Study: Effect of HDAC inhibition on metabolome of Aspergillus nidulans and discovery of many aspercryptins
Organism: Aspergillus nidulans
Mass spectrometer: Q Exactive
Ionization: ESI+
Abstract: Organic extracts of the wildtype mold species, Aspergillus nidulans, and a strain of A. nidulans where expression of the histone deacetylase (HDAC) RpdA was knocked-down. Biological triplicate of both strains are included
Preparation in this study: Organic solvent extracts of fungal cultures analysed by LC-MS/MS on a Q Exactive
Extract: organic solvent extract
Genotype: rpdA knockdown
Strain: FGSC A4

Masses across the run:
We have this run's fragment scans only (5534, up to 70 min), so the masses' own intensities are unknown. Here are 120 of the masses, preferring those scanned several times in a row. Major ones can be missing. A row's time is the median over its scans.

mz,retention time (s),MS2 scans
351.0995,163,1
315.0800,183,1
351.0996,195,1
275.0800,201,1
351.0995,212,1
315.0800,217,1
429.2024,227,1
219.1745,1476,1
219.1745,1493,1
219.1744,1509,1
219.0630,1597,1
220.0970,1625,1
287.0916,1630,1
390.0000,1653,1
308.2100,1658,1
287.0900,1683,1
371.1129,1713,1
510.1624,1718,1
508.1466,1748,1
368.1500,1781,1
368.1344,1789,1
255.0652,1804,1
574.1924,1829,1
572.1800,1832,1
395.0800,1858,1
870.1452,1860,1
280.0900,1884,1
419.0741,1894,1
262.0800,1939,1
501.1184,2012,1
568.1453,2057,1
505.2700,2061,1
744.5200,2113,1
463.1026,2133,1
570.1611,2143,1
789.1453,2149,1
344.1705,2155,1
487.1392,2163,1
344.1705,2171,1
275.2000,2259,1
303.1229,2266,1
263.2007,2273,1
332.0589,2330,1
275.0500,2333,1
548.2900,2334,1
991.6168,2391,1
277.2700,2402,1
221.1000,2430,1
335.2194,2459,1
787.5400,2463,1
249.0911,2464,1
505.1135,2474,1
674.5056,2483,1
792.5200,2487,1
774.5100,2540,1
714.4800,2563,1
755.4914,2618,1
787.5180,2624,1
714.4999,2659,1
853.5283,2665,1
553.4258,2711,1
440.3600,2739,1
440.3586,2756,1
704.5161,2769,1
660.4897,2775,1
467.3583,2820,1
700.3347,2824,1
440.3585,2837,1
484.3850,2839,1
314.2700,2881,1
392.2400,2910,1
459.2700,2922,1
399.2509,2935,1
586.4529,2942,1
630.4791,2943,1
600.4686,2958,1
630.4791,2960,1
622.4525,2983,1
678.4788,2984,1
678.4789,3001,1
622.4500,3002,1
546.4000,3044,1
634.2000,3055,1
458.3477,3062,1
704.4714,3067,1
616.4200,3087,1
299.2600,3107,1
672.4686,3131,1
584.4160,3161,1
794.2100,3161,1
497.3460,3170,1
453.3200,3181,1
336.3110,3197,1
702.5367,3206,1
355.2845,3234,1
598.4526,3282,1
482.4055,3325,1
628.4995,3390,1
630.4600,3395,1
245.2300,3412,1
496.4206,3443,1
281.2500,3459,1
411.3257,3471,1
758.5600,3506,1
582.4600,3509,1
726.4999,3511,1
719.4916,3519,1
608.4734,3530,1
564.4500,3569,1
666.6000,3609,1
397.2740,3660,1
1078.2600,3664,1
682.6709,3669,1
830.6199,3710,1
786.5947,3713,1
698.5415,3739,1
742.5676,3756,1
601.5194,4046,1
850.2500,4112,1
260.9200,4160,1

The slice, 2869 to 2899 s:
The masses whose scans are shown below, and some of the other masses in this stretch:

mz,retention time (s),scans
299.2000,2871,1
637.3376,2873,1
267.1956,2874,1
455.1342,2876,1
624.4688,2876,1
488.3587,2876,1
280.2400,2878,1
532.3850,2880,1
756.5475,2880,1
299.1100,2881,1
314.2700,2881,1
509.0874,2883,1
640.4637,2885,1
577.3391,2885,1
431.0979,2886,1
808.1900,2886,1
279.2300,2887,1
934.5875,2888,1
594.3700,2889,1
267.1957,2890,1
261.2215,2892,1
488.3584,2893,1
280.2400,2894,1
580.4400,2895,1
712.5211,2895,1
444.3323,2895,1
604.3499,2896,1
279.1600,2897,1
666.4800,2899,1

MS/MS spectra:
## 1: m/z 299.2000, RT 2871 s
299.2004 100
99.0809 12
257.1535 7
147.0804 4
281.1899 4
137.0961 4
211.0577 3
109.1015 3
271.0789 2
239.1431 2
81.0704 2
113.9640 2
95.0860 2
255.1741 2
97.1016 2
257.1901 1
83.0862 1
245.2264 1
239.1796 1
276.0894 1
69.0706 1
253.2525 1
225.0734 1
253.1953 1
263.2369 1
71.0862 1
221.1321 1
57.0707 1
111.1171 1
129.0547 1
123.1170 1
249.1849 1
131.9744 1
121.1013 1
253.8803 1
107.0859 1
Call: Tentative composition C20H27O2+. Estimated probability 0.79.
Assigned peaks: m/z 299.2004 C20H27O2+ precursor; m/z 281.1899 C20H25O+ (loss of H2O); m/z 257.1901 C18H25O+ (loss of C2H2O); m/z 257.1535 C17H21O2+ (loss of C3H6); m/z 255.1741 C18H23O+ (loss of C2H4O); m/z 253.1953 C19H25+ (loss of CH2O2); m/z 249.1849 C16H25O2+ (loss of C4H2); m/z 239.1796 C18H23+ (loss of C2H4O2); m/z 239.1431 C17H19O+ (loss of C3H8O); m/z 147.0804 C10H11O+; m/z 137.0961 C9H13O+; m/z 123.1170 C9H15+; m/z 121.1013 C9H13+; m/z 111.1171 C8H15+; m/z 109.1015 C8H13+; m/z 107.0859 C8H11+; m/z 99.0809 C6H11O+; m/z 97.1016 C7H13+; m/z 95.0860 C7H11+; m/z 83.0862 C6H11+; m/z 81.0704 C6H9+; m/z 71.0862 C5H11+; m/z 69.0706 C5H9+; m/z 57.0707 C4H9+

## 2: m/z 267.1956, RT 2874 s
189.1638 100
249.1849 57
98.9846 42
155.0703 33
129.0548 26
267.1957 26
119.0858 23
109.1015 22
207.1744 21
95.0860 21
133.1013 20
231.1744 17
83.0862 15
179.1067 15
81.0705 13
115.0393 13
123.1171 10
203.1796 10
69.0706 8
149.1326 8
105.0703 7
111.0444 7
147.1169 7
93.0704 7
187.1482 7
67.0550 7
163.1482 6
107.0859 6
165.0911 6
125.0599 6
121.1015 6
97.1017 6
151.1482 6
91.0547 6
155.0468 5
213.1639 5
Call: Ion formula C16H27O3+; adduct and structure open. Estimated probability 1.00.
Assigned peaks: m/z 267.1957 C16H27O3+ precursor; m/z 249.1849 C16H25O2+ (loss of H2O); m/z 231.1744 C16H23O+ (loss of 2 H2O); m/z 213.1639 C16H21+ (loss of 3 H2O); m/z 207.1744 C14H23O+ (loss of C2H4O2); m/z 203.1796 C15H23+ (loss of CH2O2 + H2O); m/z 189.1638 C14H21+ (loss of C2H6O3); m/z 187.1482 C14H19+; m/z 179.1067 C11H15O2+ (loss of C5H12O); m/z 165.0911 C10H13O2+; m/z 163.1482 C12H19+; m/z 155.0703 C8H11O3+; m/z 151.1482 C11H19+; m/z 149.1326 C11H17+; m/z 147.1169 C11H15+; m/z 133.1013 C10H13+; m/z 129.0548 C6H9O3+; m/z 125.0599 C7H9O2+; m/z 123.1171 C9H15+; m/z 121.1015 C9H13+; m/z 119.0858 C9H11+; m/z 115.0393 C5H7O3+; m/z 111.0444 C6H7O2+; m/z 109.1015 C8H13+; m/z 107.0859 C8H11+; m/z 105.0703 C8H9+; m/z 97.1017 C7H13+; m/z 95.0860 C7H11+; m/z 93.0704 C7H9+; m/z 91.0547 C7H7+; m/z 83.0862 C6H11+; m/z 81.0705 C6H9+; m/z 69.0706 C5H9+; m/z 67.0550 C5H7+

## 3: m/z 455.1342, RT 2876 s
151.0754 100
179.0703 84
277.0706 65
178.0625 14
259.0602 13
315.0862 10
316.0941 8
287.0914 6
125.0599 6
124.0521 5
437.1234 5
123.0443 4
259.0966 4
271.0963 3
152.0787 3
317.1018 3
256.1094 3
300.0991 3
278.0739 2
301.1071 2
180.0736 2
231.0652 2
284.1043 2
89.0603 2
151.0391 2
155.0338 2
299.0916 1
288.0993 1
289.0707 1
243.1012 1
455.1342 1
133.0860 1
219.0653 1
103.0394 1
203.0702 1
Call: Ion formula C24H23O9+; adduct and structure open. Estimated probability 0.99.
Assigned peaks: m/z 455.1342 C24H23O9+ precursor; m/z 437.1234 C24H21O8+ (loss of H2O); m/z 315.0862 C17H15O6+; m/z 287.0914 C16H15O5+; m/z 277.0706 C14H13O6+; m/z 259.0602 C14H11O5+; m/z 179.0703 C10H11O3+; m/z 178.0625 C10H10O3+•; m/z 151.0754 C9H11O2+; m/z 125.0599 C7H9O2+

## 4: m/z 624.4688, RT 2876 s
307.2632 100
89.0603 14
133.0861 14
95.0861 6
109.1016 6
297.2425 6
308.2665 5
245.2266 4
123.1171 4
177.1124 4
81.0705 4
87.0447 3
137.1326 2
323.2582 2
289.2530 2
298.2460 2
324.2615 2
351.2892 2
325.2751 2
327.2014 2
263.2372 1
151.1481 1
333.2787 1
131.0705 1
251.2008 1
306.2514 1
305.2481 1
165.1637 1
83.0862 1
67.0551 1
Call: Ion C32H66NO10+, likely [M+NH4]+ of C32H62O10; structure open. Estimated probability 0.95. Class: Fatty Acyls.
Assigned peaks: m/z 307.2632 C20H35O2+; m/z 297.2425 C18H33O3+; m/z 245.2266 C18H29+; m/z 177.1124 C8H17O4+; m/z 133.0861 C6H13O3+; m/z 123.1171 C9H15+; m/z 109.1016 C8H13+; m/z 95.0861 C7H11+; m/z 89.0603 C4H9O2+

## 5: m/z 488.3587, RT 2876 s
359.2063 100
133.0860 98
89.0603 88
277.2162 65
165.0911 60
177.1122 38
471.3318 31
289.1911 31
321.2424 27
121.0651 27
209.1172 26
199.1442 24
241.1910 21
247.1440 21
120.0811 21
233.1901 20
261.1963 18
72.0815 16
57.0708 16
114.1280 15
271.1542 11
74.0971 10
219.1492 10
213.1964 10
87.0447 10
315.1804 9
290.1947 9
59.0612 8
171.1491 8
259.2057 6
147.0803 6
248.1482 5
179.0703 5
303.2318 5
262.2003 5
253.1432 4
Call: Ion formula C26H50NO7+; adduct and structure open. Estimated probability 1.00.
Assigned peaks: m/z 471.3318 C26H47O7+ (loss of NH3); m/z 359.2063 C18H31O7+; m/z 315.1804 C16H27O6+; m/z 271.1542 C14H23O5+; m/z 259.2057 C18H27O+; m/z 253.1432 C14H21O4+; m/z 233.1901 C16H25O+; m/z 209.1172 C12H17O3+; m/z 179.0703 C10H11O3+; m/z 165.0911 C10H13O2+; m/z 147.0803 C10H11O+; m/z 121.0651 C8H9O+; m/z 87.0447 C4H7O2+; m/z 57.0708 C4H9+

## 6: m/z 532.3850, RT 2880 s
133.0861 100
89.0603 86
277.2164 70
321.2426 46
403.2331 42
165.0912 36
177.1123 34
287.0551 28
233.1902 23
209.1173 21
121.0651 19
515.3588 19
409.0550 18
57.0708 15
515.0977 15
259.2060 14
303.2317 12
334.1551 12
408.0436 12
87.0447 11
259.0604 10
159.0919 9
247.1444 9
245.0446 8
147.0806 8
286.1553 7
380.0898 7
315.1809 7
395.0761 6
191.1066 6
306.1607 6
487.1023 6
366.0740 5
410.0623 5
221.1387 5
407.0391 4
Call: Likely CC(C)(C)CC(C)(C)c1ccc(OCCOCCOCCOCCOCCOCCOCCO)cc1 (C28H50O8, [M+NH4]+). Estimated probability 0.76. Class: Benzene and substituted derivatives.
Assigned peaks: m/z 515.3588 C28H51O8+ (loss of NH3); m/z 403.2331 C20H35O8+ (*c1ccc(OCCOCCOCCOCCOCCOCCOCCO)cc1); m/z 315.1809 C16H27O6+; m/z 277.2164 C18H29O2+ (*CCOCCOc1ccc(C(C)(C)CC(C)(C)C)cc1); m/z 259.2060 C18H27O+; m/z 233.1902 C16H25O+ (*CCOc1ccc(C(C)(C)CC(C)(C)C)cc1); m/z 209.1173 C12H17O3+; m/z 191.1066 C12H15O2+; m/z 165.0912 C10H13O2+; m/z 147.0806 C10H11O+; m/z 121.0651 C8H9O+; m/z 87.0447 C4H7O2+; m/z 57.0708 C4H9+ (*C(C)(C)C)
Possible structures for C28H50O8 [M+NH4]+ (probability): CC(C)(C)CC(C)(C)c1ccc(OCCOCCOCCOCCOCCOCCOCCO)cc1: 76%; something else: 24%

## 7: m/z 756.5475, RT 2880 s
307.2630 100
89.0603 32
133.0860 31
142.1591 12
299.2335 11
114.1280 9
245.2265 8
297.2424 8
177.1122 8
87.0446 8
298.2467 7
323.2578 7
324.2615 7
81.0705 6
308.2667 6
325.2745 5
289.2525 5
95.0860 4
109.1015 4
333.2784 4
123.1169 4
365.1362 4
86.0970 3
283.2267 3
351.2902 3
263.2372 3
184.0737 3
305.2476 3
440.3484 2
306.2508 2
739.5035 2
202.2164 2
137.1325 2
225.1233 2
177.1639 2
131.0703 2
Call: Fragments with one fitting formula: 142.1591 C9H20N+, 114.1280 C7H16N+, 89.0603 C4H9O2+, 87.0446 C4H7O2+, 81.0705 C6H9+. Often a marker: 89.0603 (polyethylene glycol unit); isomers are possible. Formula: undetermined. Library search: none.

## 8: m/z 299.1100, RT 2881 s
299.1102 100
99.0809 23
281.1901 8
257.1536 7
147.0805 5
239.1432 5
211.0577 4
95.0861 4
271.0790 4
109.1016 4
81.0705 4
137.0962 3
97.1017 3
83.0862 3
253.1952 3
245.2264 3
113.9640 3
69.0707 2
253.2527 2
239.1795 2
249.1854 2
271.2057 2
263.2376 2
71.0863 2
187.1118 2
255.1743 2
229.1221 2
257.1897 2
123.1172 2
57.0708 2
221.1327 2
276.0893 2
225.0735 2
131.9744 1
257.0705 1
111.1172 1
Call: Tentative composition C12H20NaO7+. The call may need more than this one scan. Estimated probability 0.67.
Assigned peaks: m/z 299.1102 C12H20NaO7+ precursor; m/z 271.0790 C10H16NaO7+ (loss of C2H4); m/z 225.0735 C9H14NaO5+ (loss of C3H6O2); m/z 211.0577 C8H12NaO5+ (loss of C4H8O2); m/z 147.0805 C10H11O+; m/z 137.0962 C9H13O+; m/z 123.1172 C9H15+; m/z 111.1172 C8H15+; m/z 109.1016 C8H13+; m/z 99.0809 C6H11O+; m/z 97.1017 C7H13+; m/z 95.0861 C7H11+; m/z 83.0862 C6H11+; m/z 81.0705 C6H9+; m/z 71.0863 C5H11+; m/z 69.0707 C5H9+; m/z 57.0708 C4H9+
Possible structures for C12H20O7 [M+Na]+ (probability): Triethyl citrate, CCOC(=O)CC(O)(CC(=O)OCC)C(=O)OCC: 23%; something else: 77%

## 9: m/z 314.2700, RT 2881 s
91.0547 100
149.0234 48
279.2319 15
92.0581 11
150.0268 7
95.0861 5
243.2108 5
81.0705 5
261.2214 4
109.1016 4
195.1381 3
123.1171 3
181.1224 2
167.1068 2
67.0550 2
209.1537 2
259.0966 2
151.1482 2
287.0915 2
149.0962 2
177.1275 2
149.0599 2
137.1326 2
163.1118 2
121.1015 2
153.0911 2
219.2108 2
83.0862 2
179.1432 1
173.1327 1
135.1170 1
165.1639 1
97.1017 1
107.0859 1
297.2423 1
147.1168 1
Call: Fragments with one fitting formula: 95.0861 C7H11+, 91.0547 C7H7+. Often a marker: 91.0547 (benzyl or tropylium); isomers are possible. Formula: undetermined. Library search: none.

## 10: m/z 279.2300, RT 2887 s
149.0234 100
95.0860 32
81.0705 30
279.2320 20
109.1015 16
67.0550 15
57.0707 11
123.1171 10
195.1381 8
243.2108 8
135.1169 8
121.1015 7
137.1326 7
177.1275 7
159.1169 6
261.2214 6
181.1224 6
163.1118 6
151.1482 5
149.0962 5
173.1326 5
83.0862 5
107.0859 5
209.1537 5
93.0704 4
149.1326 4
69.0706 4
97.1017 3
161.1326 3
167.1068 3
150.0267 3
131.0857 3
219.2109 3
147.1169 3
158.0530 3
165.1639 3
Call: Tentative composition C18H31O2+. Estimated probability 0.79.
Assigned peaks: m/z 279.2320 C18H31O2+ precursor; m/z 261.2214 C18H29O+ (loss of H2O); m/z 243.2108 C18H27+ (loss of 2 H2O); m/z 209.1537 C13H21O2+ (loss of C5H10); m/z 195.1381 C12H19O2+ (loss of C6H12); m/z 181.1224 C11H17O2+ (loss of C7H14); m/z 177.1275 C12H17O+; m/z 163.1118 C11H15O+; m/z 151.1482 C11H19+; m/z 149.1326 C11H17+; m/z 149.0962 C10H13O+; m/z 137.1326 C10H17+; m/z 135.1169 C10H15+; m/z 123.1171 C9H15+; m/z 121.1015 C9H13+; m/z 109.1015 C8H13+; m/z 107.0859 C8H11+; m/z 95.0860 C7H11+; m/z 93.0704 C7H9+; m/z 83.0862 C6H11+; m/z 81.0705 C6H9+; m/z 67.0550 C5H7+; m/z 57.0707 C4H9+

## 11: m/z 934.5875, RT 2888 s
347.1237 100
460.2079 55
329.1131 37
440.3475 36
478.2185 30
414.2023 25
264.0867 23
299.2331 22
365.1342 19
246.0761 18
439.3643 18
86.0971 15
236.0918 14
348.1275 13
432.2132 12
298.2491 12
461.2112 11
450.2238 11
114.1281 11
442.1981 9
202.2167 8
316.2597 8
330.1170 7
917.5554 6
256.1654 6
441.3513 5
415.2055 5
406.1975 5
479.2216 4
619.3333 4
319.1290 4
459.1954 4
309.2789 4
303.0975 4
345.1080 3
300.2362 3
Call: Tentatively Aspercryptin, CCCCCCCCCCC(CO)NC(=O)C(CC(N)=O)NC(=O)C(CCCCCC)NC(=O)C(NC(=O)C(NC(=O)C(CO)N1Cc2c(cc(O)c(C)c2OC)C1=O)C(C)O)C(C)CC or a related isomer (C47H79N7O12, [M+H]+). Estimated probability 0.63.
Assigned peaks: m/z 432.2132 C22H30N3O6+; m/z 406.1975 C20H28N3O6+; m/z 316.2597 C16H34N3O3+; m/z 299.2331 C16H31N2O3+; m/z 298.2491 C16H32N3O2+; m/z 264.0867 C13H14NO5+; m/z 256.1654 C12H22N3O3+; m/z 246.0761 C13H12NO4+; m/z 236.0918 C12H14NO4+; m/z 202.2167 C12H28NO+; m/z 114.1281 C7H16N+; m/z 86.0971 C5H12N+

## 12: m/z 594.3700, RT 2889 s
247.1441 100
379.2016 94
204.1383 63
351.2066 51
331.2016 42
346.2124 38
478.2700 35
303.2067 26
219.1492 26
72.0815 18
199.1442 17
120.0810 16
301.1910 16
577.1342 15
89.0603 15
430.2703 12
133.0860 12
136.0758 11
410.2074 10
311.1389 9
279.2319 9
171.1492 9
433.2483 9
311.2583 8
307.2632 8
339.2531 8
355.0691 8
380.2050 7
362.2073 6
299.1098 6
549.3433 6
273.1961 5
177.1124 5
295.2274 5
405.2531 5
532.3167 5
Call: Fragments with one fitting formula: 120.0810 C8H10N+, 89.0603 C4H9O2+, 72.0815 C4H10N+. Often a marker: 120.0810 (phenylalanine immonium); isomers are possible. Formula: undetermined. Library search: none.

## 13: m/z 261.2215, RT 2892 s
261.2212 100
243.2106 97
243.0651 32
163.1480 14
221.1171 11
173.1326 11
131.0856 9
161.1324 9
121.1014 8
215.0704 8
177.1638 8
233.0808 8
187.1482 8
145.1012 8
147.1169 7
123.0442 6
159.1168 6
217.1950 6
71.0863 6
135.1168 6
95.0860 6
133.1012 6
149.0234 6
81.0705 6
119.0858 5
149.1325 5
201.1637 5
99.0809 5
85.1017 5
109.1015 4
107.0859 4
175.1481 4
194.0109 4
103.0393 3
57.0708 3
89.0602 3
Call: Ion formula C18H29O+; adduct and structure open. Estimated probability 1.00.
Assigned peaks: m/z 261.2212 C18H29O+ precursor; m/z 243.2106 C18H27+ (loss of H2O); m/z 217.1950 C16H25+ (loss of C2H4O); m/z 201.1637 C15H21+ (loss of C3H8O); m/z 187.1482 C14H19+ (loss of C4H10O); m/z 177.1638 C13H21+ (loss of C5H8O); m/z 175.1481 C13H19+ (loss of C5H10O); m/z 173.1326 C13H17+ (loss of C5H12O); m/z 163.1480 C12H19+ (loss of C6H10O); m/z 161.1324 C12H17+; m/z 159.1168 C12H15+; m/z 149.1325 C11H17+; m/z 147.1169 C11H15+; m/z 145.1012 C11H13+; m/z 135.1168 C10H15+; m/z 133.1012 C10H13+; m/z 131.0856 C10H11+; m/z 121.1014 C9H13+; m/z 119.0858 C9H11+; m/z 109.1015 C8H13+; m/z 107.0859 C8H11+; m/z 99.0809 C6H11O+; m/z 95.0860 C7H11+; m/z 85.1017 C6H13+; m/z 81.0705 C6H9+; m/z 71.0863 C5H11+

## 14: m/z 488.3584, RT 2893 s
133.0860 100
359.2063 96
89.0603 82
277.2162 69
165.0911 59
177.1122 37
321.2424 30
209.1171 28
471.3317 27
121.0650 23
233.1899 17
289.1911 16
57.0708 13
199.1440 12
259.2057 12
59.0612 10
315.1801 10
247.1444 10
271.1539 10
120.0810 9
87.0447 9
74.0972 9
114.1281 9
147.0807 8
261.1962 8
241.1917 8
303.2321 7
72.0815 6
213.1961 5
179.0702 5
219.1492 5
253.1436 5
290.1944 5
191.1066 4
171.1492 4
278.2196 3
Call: Likely CC(C)(C)CC(C)(C)c1ccc(OCCOCCOCCOCCOCCOCCO)cc1 (C26H46O7, [M+NH4]+). Estimated probability 0.76. Class: Benzene and substituted derivatives.
Assigned peaks: m/z 471.3317 C26H47O7+ (loss of NH3); m/z 359.2063 C18H31O7+ (*c1ccc(OCCOCCOCCOCCOCCOCCO)cc1); m/z 315.1801 C16H27O6+; m/z 271.1539 C14H23O5+; m/z 259.2057 C18H27O+; m/z 253.1436 C14H21O4+; m/z 233.1899 C16H25O+ (*CCOc1ccc(C(C)(C)CC(C)(C)C)cc1); m/z 209.1171 C12H17O3+; m/z 191.1066 C12H15O2+; m/z 179.0702 C10H11O3+; m/z 165.0911 C10H13O2+; m/z 147.0807 C10H11O+; m/z 121.0650 C8H9O+; m/z 87.0447 C4H7O2+; m/z 57.0708 C4H9+ (*C(C)(C)C)
Possible structures for C26H46O7 [M+NH4]+ (probability): CC(C)(C)CC(C)(C)c1ccc(OCCOCCOCCOCCOCCOCCO)cc1: 76%; something else: 24%

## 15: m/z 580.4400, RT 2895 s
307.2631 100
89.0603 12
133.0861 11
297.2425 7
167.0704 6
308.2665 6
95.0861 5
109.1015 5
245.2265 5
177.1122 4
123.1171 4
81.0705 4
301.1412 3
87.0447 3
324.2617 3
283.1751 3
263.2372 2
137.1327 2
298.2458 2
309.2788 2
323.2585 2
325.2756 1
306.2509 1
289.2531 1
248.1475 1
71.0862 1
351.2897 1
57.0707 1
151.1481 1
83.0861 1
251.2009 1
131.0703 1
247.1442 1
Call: Ion C30H62NO9+, likely [M+NH4]+ of C30H58O9; structure open. Estimated probability 0.76.
Assigned peaks: m/z 307.2631 C20H35O2+; m/z 297.2425 C18H33O3+; m/z 245.2265 C18H29+; m/z 177.1122 C8H17O4+; m/z 167.0704 C9H11O3+; m/z 133.0861 C6H13O3+; m/z 123.1171 C9H15+; m/z 109.1015 C8H13+; m/z 95.0861 C7H11+; m/z 89.0603 C4H9O2+
Possible structures for C30H58O9 [M+NH4]+ (probability): CCCCCCC(O)CC=CCCCCCCCC(=O)OCCOCCOCCOCCOCCOCCO (in silico): 14%; something else: 86%

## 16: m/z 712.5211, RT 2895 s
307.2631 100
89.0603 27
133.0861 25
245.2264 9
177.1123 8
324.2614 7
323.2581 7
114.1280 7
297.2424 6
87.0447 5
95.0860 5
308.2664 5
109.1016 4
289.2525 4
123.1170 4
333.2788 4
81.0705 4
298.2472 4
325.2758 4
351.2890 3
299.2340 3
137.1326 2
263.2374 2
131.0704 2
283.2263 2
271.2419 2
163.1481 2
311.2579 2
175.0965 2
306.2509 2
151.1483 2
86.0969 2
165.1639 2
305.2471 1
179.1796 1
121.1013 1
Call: Ion C36H74NO12+, likely [M+NH4]+ of C36H70O12; structure open. Estimated probability 0.82. Class: Fatty Acyls.
Assigned peaks: m/z 323.2581 C20H35O3+; m/z 307.2631 C20H35O2+; m/z 297.2424 C18H33O3+; m/z 289.2525 C20H33O+; m/z 245.2264 C18H29+; m/z 177.1123 C8H17O4+; m/z 133.0861 C6H13O3+; m/z 109.1016 C8H13+; m/z 95.0860 C7H11+; m/z 89.0603 C4H9O2+; m/z 87.0447 C4H7O2+
Possible structures for C36H70O12 [M+NH4]+ (probability): CCCCCCC(O)CC=CCCCCCCCC(=O)OCCOCCOCCOCCOCCOCCOCCOCCOCCO (in silico): 10%; something else: 90%

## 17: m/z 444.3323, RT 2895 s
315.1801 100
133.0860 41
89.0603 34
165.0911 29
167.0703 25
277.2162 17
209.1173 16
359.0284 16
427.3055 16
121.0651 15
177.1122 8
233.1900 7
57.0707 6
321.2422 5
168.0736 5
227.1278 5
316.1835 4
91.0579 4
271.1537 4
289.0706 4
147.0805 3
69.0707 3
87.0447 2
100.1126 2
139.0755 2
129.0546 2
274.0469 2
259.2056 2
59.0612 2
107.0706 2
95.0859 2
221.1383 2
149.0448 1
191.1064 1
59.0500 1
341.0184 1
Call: Likely CC(C)(C)CC(C)(C)c1ccc(OCCOCCOCCOCCOCCO)cc1 (C24H42O6, [M+NH4]+). Estimated probability 0.75. Class: Benzene and substituted derivatives.
Assigned peaks: m/z 427.3055 C24H43O6+ (loss of NH3); m/z 315.1801 C16H27O6+ (*c1ccc(OCCOCCOCCOCCOCCO)cc1); m/z 233.1900 C16H25O+ (*CCOc1ccc(C(C)(C)CC(C)(C)C)cc1); m/z 227.1278 C12H19O4+; m/z 209.1173 C12H17O3+; m/z 167.0703 C9H11O3+; m/z 165.0911 C10H13O2+; m/z 121.0651 C8H9O+; m/z 57.0707 C4H9+ (*C(C)(C)C)
Possible structures for C24H42O6 [M+NH4]+ (probability): CC(C)(C)CC(C)(C)c1ccc(OCCOCCOCCOCCOCCO)cc1: 75%; something else: 25%

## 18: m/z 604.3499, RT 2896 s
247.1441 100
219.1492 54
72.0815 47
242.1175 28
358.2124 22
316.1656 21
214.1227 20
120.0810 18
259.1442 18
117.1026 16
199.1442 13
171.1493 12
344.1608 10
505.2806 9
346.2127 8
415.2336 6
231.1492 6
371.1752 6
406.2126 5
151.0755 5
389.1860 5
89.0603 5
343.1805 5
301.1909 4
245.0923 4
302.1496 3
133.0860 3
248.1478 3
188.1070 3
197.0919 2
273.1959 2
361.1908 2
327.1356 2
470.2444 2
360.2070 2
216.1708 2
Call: Tentatively Nidulanin A, C=CC(C)(C)Nc1ccccc1C(=O)CC1NC(=O)C(C(C)C)NC(=O)C(C(C)C)NC(=O)C(Cc2ccccc2)NC1=O or a related isomer (C34H45N5O5, [M+H]+). Estimated probability 0.57. Class: Carboxylic acids and derivatives.
Assigned peaks: m/z 505.2806 C29H37N4O4+ (loss of C5H9NO); m/z 415.2336 C22H31N4O4+; m/z 406.2126 C24H28N3O3+; m/z 358.2124 C20H28N3O3+; m/z 346.2127 C19H28N3O3+; m/z 344.1608 C18H22N3O4+; m/z 343.1805 C23H23N2O+; m/z 316.1656 C17H22N3O3+; m/z 259.1442 C15H19N2O2+; m/z 247.1441 C14H19N2O2+; m/z 245.0923 C13H13N2O3+; m/z 242.1175 C15H16NO2+; m/z 231.1492 C14H19N2O+; m/z 219.1492 C13H19N2O+; m/z 214.1227 C14H16NO+; m/z 199.1442 C10H19N2O2+; m/z 171.1493 C9H19N2O+; m/z 151.0755 C9H11O2+; m/z 120.0810 C8H10N+; m/z 117.1026 C5H13N2O+; m/z 72.0815 C4H10N+

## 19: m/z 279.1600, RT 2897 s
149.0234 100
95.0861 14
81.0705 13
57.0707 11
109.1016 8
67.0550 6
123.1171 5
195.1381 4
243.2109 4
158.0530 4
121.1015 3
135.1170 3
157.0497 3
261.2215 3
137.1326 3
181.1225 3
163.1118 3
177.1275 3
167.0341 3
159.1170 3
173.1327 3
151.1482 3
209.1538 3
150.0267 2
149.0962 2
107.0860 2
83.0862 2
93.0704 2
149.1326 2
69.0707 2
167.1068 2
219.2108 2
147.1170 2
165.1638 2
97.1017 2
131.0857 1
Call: Ion C16H23O4+, likely [M+H]+ of C16H22O4; structure open. Estimated probability 0.76.
Assigned peaks: m/z 149.0234 C8H5O3+; m/z 123.1171 C9H15+; m/z 109.1016 C8H13+; m/z 95.0861 C7H11+; m/z 81.0705 C6H9+; m/z 67.0550 C5H7+; m/z 57.0707 C4H9+
Possible structures for C16H22O4 [M+H]+ (probability): Dibutyl phthalate, CCCCOC(=O)c1ccccc1C(=O)OCCCC: 23%; Diisobutyl phthalate, CC(C)COC(=O)c1ccccc1C(=O)OCC(C)C: 7%; something else: 70%

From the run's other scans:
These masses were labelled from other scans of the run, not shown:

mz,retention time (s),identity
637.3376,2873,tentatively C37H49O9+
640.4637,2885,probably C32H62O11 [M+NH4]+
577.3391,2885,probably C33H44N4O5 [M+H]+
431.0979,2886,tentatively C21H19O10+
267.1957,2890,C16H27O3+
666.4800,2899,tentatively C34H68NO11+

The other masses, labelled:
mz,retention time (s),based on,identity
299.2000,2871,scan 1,tentatively C20H27O2+
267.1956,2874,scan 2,C16H27O3+
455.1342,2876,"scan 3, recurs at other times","C24H23O9+ (perhaps background, or a peak's tail)"
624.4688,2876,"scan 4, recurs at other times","probably C32H62O10 [M+NH4]+ (perhaps background, or a peak's tail)"
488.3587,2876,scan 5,C26H50NO7+
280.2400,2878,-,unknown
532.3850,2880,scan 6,"likely CC(C)(C)CC(C)(C)c1ccc(OCCOCCOCCOCCOCCOCCOCCO)cc1, C28H50O8 [M+NH4]+, usually a lab contaminant"
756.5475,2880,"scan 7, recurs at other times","unknown (perhaps background, or a peak's tail)"
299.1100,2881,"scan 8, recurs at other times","tentatively C12H20NaO7+ (perhaps background, or a peak's tail)"
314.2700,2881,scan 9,unknown
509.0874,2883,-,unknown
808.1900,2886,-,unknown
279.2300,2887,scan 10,tentatively C18H31O2+
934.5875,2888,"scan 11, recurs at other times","tentatively Aspercryptin or an isomer, C47H79N7O12 [M+H]+ (perhaps background, or a peak's tail)"
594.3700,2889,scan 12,unknown
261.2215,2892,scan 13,C18H29O+
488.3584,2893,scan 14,"likely CC(C)(C)CC(C)(C)c1ccc(OCCOCCOCCOCCOCCOCCO)cc1, C26H46O7 [M+NH4]+, usually a lab contaminant"
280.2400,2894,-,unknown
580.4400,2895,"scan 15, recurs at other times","probably C30H58O9 [M+NH4]+ (perhaps background, or a peak's tail)"
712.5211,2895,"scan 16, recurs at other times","probably C36H70O12 [M+NH4]+ (perhaps background, or a peak's tail)"
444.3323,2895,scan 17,"likely CC(C)(C)CC(C)(C)c1ccc(OCCOCCOCCOCCOCCO)cc1, C24H42O6 [M+NH4]+, usually a lab contaminant"
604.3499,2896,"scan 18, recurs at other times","tentatively Nidulanin A or an isomer, C34H45N5O5 [M+H]+ (perhaps background, or a peak's tail)"
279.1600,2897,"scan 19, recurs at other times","probably C16H22O4 [M+H]+ (perhaps background, or a peak's tail)"